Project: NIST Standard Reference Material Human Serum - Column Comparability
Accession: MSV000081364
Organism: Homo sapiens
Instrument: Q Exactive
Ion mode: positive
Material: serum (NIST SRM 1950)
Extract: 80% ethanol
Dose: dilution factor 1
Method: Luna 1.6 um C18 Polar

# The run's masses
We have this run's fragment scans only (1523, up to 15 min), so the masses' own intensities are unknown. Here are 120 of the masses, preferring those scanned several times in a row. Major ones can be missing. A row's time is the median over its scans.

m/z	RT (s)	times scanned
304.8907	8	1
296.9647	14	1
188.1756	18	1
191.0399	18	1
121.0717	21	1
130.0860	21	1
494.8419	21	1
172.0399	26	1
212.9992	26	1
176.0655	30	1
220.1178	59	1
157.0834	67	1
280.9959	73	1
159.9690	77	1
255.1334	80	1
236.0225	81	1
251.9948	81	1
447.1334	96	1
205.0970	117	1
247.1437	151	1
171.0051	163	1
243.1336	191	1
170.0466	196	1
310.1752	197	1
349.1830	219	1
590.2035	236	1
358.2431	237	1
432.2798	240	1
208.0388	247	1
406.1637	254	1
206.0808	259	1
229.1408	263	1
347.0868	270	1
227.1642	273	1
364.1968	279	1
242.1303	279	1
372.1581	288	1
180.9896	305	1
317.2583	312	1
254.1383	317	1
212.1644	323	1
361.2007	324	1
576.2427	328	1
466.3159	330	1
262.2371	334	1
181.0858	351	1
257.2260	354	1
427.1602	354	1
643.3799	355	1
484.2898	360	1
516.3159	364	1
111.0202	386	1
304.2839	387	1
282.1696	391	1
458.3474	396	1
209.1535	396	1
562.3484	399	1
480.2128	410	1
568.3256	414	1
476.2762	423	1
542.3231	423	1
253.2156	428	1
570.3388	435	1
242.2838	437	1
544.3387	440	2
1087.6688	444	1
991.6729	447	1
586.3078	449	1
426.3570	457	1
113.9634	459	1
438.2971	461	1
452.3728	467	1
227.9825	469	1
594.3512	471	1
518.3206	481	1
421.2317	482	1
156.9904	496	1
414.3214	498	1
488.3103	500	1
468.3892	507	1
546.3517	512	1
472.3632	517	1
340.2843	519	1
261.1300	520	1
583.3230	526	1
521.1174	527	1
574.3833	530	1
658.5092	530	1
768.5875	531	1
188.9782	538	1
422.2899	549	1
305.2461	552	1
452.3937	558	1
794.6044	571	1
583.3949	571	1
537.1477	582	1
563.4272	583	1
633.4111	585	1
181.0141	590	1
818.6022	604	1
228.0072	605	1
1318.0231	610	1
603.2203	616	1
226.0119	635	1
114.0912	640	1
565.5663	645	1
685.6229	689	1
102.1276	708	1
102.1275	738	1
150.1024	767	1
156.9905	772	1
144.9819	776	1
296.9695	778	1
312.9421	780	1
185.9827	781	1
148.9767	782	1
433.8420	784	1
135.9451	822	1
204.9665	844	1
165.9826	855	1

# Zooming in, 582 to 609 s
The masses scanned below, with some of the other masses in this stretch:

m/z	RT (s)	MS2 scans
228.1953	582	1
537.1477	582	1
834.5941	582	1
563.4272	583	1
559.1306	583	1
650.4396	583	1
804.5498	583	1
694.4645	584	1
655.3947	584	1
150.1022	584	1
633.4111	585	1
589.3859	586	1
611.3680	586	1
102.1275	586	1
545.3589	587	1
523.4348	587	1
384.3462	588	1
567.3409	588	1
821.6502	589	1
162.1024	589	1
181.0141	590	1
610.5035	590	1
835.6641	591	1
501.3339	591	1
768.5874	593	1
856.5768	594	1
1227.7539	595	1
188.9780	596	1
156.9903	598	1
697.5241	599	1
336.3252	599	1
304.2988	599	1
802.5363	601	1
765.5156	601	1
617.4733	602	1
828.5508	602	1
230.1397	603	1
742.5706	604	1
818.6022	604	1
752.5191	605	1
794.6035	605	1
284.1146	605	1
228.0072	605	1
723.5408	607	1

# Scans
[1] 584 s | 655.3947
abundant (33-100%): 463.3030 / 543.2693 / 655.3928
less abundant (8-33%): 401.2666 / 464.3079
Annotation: Likely formula C33H61O9P ([M+Na]+, ion C33H61NaO9P+). Another ion of the same compound would help confirm this.
Annotated peaks: 463.3030 C25H44NaO6+; 543.2693 C25H45NaO9P+; 655.3928 C33H61NaO9P+ precursor

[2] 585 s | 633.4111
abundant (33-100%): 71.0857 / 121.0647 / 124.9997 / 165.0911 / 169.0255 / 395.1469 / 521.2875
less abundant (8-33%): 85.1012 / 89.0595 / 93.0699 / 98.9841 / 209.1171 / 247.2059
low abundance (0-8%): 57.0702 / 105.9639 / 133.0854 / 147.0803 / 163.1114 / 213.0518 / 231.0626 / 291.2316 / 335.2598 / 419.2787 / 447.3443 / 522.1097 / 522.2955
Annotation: Comes out with scan 1, and together they fit one molecule, C33H61O9P, as [M+Na]+ there and [M+H]+ here. The ion is then C33H62O9P+.
Annotated peaks: 57.0702 C4H9+; 71.0857 C5H11+; 85.1012 C6H13+; 93.0699 C7H9+; 98.9841 H4O4P+; 121.0647 C8H9O+; 124.9997 C2H6O4P+; 147.0803 C10H11O+; 163.1114 C11H15O+; 165.0911 C10H13O2+; 169.0255 C4H10O5P+; 209.1171 C12H17O3+; 213.0518 C6H14O6P+; 231.0626 C6H16O7P+; 247.2059 C17H27O+; 291.2316 C19H31O2+; 395.1469 C16H28O9P+; 521.2875 C25H46O9P+

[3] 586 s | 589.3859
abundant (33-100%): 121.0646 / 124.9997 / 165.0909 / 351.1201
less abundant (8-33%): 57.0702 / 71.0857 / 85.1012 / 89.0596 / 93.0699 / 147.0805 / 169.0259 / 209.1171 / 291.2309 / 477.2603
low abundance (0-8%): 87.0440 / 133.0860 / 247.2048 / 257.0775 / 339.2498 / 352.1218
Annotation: Likely formula C31H57O8P ([M+H]+, ion C31H58O8P+).
Annotated peaks: 57.0702 C4H9+; 71.0857 C5H11+; 85.1012 C6H13+; 87.0440 C4H7O2+; 93.0699 C7H9+; 121.0646 C8H9O+; 124.9997 C2H6O4P+; 147.0805 C10H11O+; 165.0909 C10H13O2+; 169.0259 C4H10O5P+; 209.1171 C12H17O3+; 247.2048 C17H27O+; 257.0775 C8H18O7P+; 291.2309 C19H31O2+; 351.1201 C14H24O8P+; 477.2603 C23H42O8P+

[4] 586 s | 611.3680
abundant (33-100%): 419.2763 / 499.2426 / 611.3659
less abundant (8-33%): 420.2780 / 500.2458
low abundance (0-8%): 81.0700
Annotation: Comes out with scan 3, and together they fit one molecule, C31H57O8P, as [M+H]+ there and [M+Na]+ here. The ion is then C31H57NaO8P+.
Annotated peaks: 81.0700 C6H9+; 419.2763 C23H40NaO5+; 499.2426 C23H41NaO8P+; 611.3659 C31H57NaO8P+ precursor

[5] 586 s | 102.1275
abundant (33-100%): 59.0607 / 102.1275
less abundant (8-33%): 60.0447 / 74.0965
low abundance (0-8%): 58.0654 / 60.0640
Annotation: Ion formula C6H16N+; adduct and structure open.

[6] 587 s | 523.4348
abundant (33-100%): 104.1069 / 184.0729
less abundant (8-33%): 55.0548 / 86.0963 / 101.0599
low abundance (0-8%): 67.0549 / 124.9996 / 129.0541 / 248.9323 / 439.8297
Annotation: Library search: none. No formula scored well. Small ions: 104.1069 C5H14NO+, 101.0599 C5H9O2+, 86.0963 C5H12N+, 55.0548 C4H7+. Commonly read as 104.1069 (choline), though other structures fit.

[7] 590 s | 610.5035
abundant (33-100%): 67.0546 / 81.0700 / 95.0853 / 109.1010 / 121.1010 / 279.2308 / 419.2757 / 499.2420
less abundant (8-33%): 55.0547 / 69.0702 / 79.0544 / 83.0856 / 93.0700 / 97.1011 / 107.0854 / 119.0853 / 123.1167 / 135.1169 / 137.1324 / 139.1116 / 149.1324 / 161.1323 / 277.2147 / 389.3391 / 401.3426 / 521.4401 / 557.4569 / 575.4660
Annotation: Tentatively the lipid FA 36:4;O4 (C36H64O6, [M+NH4]+).
Annotated peaks: 55.0547 C4H7+; 67.0546 C5H7+; 69.0702 C5H9+; 79.0544 C6H7+; 81.0700 C6H9+; 83.0856 C6H11+; 93.0700 C7H9+; 95.0853 C7H11+; 97.1011 C7H13+; 107.0854 C8H11+; 109.1010 C8H13+; 119.0853 C9H11+; 121.1010 C9H13+; 123.1167 C9H15+; 135.1169 C10H15+; 137.1324 C10H17+; 139.1116 C9H15O+; 149.1324 C11H17+; 161.1323 C12H17+; 279.2308 C18H31O2+; 557.4569 C36H61O4+ (2 H2O + NH3 lost); 575.4660 C36H63O5+ (H2O + NH3 lost)

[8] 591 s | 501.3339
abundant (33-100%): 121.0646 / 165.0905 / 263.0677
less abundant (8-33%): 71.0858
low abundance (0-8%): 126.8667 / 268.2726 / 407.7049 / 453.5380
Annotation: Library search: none. Candidate ion formulas, none certain: C27H50O6P+, score 0.28. Small ions: 121.0646 C8H9O+, 71.0858 C5H11+.

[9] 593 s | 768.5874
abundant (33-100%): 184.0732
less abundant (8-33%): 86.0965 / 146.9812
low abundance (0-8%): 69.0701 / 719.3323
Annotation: Likely the lipid PC O-36:4 (C44H82NO7P, [M+H]+).
Annotated peaks: 69.0701 C5H9+; 86.0965 C5H12N+; 184.0732 C5H15NO4P+

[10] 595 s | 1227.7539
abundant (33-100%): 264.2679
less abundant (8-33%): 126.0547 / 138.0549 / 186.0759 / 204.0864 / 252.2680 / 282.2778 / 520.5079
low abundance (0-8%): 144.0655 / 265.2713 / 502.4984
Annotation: Likely formula C60H110N2O23 ([M+H]+, ion C60H111N2O23+). Likely class: Sphingolipids.
Annotated peaks: 126.0547 C6H8NO2+; 138.0549 C7H8NO2+; 144.0655 C6H10NO3+; 186.0759 C8H12NO4+; 204.0864 C8H14NO5+; 252.2680 C17H34N+; 264.2679 C18H34N+; 282.2778 C18H36NO+; 502.4984 C34H64NO+
Possible structures for C60H110N2O23 [M+H]+ (probability): Gb4Cer d18:1/16:0, CCCCCCCCCCCCCC=CC(O)C(COC1OC(CO)C(OC2OC(CO)C(OC3OC(CO)C(O)C(OC4OC(CO)C(O)C(O)C4NC(C)=O)C3O)C(O)C2O)C(O)C1O)NC(=O)CCCCCCCCCCCCCCC (0.22); iGb4Cer d18:1/16:0, CCCCCCCCCCCCCC=CC(O)C(COC1OC(CO)C(OC2OC(CO)C(O)C(OC3OC(CO)C(O)C(OC4OC(CO)C(O)C(O)C4NC(C)=O)C3O)C2O)C(O)C1O)NC(=O)CCCCCCCCCCCCCCC (0.04); CCCCCCCCCCCCCC=CC(O)C(COC1OC(CO)C(OC2OC(CO)C(OC3OC(CO)C(O)C(O)C3NC(C)=O)C(OC3OC(CO)C(O)C(O)C3O)C2O)C(O)C1O)NC(=O)CCCCCCCCCCCCCCC (0.04); CCCCCCCCCCCCCC=CC(O)C(COC1OC(CO)C(OC2OC(COC3OC(CO)C(O)C(O)C3NC(C)=O)C(O)C(OC3OC(CO)C(O)C(O)C3O)C2O)C(O)C1O)NC(=O)CCCCCCCCCCCCCCC (0.04); other (0.66)

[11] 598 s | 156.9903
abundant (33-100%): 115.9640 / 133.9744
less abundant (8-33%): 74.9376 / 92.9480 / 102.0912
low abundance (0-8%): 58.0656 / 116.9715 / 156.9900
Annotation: Likely inorganic or metal-containing ion.

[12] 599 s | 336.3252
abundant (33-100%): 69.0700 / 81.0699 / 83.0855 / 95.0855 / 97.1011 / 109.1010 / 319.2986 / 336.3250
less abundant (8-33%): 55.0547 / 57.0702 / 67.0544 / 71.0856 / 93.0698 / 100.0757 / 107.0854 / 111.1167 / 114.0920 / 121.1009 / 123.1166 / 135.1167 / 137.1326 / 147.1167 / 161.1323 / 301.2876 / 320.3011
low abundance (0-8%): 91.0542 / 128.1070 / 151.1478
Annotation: Tentatively the lipid FA 22:2 amide (C22H41NO, [M+H]+).
Annotated peaks: 55.0547 C4H7+; 57.0702 C4H9+; 67.0544 C5H7+; 69.0700 C5H9+; 71.0856 C5H11+; 81.0699 C6H9+; 83.0855 C6H11+; 91.0542 C7H7+; 93.0698 C7H9+; 95.0855 C7H11+; 97.1011 C7H13+; 100.0757 C5H10NO+; 107.0854 C8H11+; 109.1010 C8H13+; 111.1167 C8H15+; 114.0920 C6H12NO+; 121.1009 C9H13+; 123.1166 C9H15+; 128.1070 C7H14NO+; 135.1167 C10H15+; 137.1326 C10H17+; 147.1167 C11H15+; 151.1478 C11H19+; 161.1323 C12H17+; 301.2876 C22H37+ (H2O + NH3 lost); 319.2986 C22H39O+ (NH3 lost); 336.3250 C22H42NO+ precursor

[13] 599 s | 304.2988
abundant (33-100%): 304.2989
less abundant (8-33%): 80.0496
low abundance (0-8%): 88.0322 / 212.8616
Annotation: Ion formula C21H38N+; adduct and structure open.
Annotated peaks: 80.0496 C5H6N+; 304.2989 C21H38N+ precursor

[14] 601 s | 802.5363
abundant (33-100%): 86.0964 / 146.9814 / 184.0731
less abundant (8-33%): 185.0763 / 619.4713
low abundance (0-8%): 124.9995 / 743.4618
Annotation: Best ion formula, uncertain: C44H78NNaO8P+.
Annotated peaks: 86.0964 C5H12N+; 146.9814 C2H5NaO4P+; 743.4618 C41H69NaO8P+ (C3H9N lost)

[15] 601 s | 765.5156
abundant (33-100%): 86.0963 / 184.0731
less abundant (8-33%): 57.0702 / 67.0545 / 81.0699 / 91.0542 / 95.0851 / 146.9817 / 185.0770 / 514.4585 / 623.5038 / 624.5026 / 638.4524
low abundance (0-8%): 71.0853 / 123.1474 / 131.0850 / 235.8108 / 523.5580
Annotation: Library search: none. No formula scored well. Small ions: 131.0850 C10H11+, 95.0851 C7H11+, 91.0542 C7H7+, 86.0963 C5H12N+, 81.0699 C6H9+, 71.0853 C5H11+, 67.0545 C5H7+, 57.0702 C4H9+.

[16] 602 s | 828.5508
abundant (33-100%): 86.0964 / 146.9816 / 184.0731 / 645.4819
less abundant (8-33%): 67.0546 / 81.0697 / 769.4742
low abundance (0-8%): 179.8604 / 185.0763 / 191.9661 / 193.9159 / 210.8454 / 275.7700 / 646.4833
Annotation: Best ion formula, uncertain: C46H80NNaO8P+.
Annotated peaks: 67.0546 C5H7+; 81.0697 C6H9+; 86.0964 C5H12N+; 146.9816 C2H5NaO4P+; 191.9661 C2H4NNaO6P+; 645.4819 C34H71NaO7P+; 769.4742 C43H71NaO8P+ (C3H9N lost)

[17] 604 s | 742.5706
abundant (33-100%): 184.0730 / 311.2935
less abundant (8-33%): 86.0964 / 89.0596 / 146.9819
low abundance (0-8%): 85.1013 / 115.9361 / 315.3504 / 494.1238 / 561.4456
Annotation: Likely the lipid PC O-34:3 (C42H80NO7P, [M+H]+). A better scan would help confirm this.
Annotated peaks: 85.1013 C6H13+; 86.0964 C5H12N+; 184.0730 C5H15NO4P+; 311.2935 C20H39O2+

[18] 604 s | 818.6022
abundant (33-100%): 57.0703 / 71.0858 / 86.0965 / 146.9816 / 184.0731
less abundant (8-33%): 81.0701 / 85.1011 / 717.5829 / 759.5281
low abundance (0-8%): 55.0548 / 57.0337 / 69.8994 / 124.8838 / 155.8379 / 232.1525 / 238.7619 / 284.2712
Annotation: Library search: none. No formula scored well. Losses from the precursor: C3H9N to 759.5281. Small ions: 86.0965 C5H12N+, 85.1011 C6H13+, 81.0701 C6H9+, 71.0858 C5H11+, 57.0703 C4H9+, 57.0337 C3H5O+, 55.0548 C4H7+.

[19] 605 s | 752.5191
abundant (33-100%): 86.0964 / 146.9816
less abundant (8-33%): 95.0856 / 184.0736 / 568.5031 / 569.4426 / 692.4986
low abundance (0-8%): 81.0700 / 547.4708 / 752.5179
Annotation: Likely formula C40H76NO8P ([M+Na]+, ion C40H76NNaO8P+).
Annotated peaks: 81.0700 C6H9+; 86.0964 C5H12N+; 95.0856 C7H11+; 146.9816 C2H5NaO4P+; 692.4986 C38H72NNaO6P+ (C2H4O2 lost); 752.5179 C40H76NNaO8P+ precursor

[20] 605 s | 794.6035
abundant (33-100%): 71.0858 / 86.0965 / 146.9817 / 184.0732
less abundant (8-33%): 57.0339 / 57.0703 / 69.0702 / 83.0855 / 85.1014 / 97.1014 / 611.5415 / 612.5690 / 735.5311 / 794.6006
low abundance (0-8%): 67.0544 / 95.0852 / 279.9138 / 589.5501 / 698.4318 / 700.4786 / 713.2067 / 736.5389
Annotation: Ion formula C46H85NO7P+; adduct and structure open. A better scan would help confirm this.
Annotated peaks: 57.0339 C3H5O+; 57.0703 C4H9+; 67.0544 C5H7+; 69.0702 C5H9+; 71.0858 C5H11+; 83.0855 C6H11+; 85.1014 C6H13+; 86.0965 C5H12N+; 95.0852 C7H11+; 97.1014 C7H13+; 184.0732 C5H15NO4P+; 612.5690 C41H74NO2+; 735.5311 C43H76O7P+ (C3H9N lost); 794.6006 C46H85NO7P+ precursor

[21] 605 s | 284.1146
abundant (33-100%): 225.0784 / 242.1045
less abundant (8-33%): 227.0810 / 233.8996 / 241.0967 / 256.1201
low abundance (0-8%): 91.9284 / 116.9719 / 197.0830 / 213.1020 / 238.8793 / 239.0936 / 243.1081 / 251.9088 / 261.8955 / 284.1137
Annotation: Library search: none. Candidate ion formulas, none certain: C13H19ClN3O2+, score 0.10. Losses from the precursor: CO to 256.1201, C2H2O to 242.1045.

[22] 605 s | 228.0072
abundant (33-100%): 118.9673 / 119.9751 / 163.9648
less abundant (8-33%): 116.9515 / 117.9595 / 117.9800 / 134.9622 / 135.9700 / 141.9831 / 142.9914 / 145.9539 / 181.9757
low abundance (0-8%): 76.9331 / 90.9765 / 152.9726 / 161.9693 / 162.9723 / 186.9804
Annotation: Likely inorganic or metal-containing ion.

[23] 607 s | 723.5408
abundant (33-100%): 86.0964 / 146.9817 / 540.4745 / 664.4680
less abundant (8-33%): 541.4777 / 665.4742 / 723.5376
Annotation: Ion formula C39H77N2NaO6P+; adduct and structure open.
Annotated peaks: 86.0964 C5H12N+; 146.9817 C2H5NaO4P+; 540.4745 C34H63NNaO2+; 664.4680 C36H68NNaO6P+ (C3H9N lost); 723.5376 C39H77N2NaO6P+ precursor

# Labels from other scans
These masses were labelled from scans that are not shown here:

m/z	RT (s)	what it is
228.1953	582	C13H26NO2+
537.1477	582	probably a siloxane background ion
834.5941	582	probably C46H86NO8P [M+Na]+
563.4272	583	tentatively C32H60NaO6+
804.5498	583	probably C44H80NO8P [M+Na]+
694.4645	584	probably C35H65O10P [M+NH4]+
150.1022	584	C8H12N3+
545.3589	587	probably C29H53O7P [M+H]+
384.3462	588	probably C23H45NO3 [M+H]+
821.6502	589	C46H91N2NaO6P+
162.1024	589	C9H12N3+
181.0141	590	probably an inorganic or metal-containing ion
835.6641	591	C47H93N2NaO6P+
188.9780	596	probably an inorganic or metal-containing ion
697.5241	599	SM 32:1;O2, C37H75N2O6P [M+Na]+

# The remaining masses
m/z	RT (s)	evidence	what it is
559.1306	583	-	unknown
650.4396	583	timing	probably [M+NH4]+ of the molecule that gives 633.4111 (C33H61O9P)
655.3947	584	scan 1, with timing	probably [M+Na]+ of the molecule that gives 633.4111 (C33H61O9P)
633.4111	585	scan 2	probably C33H61O9P [M+H]+
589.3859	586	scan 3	probably C31H57O8P [M+H]+
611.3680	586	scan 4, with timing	probably [M+Na]+ of the molecule that gives 589.3859 (C31H57O8P)
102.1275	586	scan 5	probably C6H16N+
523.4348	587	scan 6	unknown
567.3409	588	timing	probably [M+Na]+ of the molecule that gives 545.3589 (C29H53O7P)
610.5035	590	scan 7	tentatively FA 36:4;O4, C36H64O6 [M+NH4]+
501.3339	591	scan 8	unknown
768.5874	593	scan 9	likely PC O-36:4, C44H82NO7P [M+H]+
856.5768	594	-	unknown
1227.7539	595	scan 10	probably C60H110N2O23 [M+H]+
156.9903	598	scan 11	probably an inorganic or metal-containing ion
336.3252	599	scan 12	tentatively FA 22:2 amide, C22H41NO [M+H]+, usually a lab contaminant
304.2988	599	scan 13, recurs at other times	C21H38N+ (perhaps background, or a peak's tail)
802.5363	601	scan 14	tentatively C44H78NNaO8P+
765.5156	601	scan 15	unknown
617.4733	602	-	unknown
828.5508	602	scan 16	tentatively C46H80NNaO8P+
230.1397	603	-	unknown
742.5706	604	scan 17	likely PC O-34:3, C42H80NO7P [M+H]+
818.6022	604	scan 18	unknown
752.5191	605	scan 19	probably C40H76NO8P [M+Na]+
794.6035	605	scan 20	probably C46H85NO7P+
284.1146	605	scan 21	unknown
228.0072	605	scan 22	probably an inorganic or metal-containing ion
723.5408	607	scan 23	C39H77N2NaO6P+

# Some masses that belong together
- At 585 s, 3 masses probably come from one molecule, C33H61O9P: 633.4111 [M+H]+, 655.3947 [M+Na]+ and 650.4396 [M+NH4]+.
- At 586 s, 2 masses probably come from one molecule, C31H57O8P: 589.3859 [M+H]+ and 611.3680 [M+Na]+.
- At 587 s, 2 masses probably come from one molecule, C29H53O7P: 545.3589 [M+H]+ and 567.3409 [M+Na]+.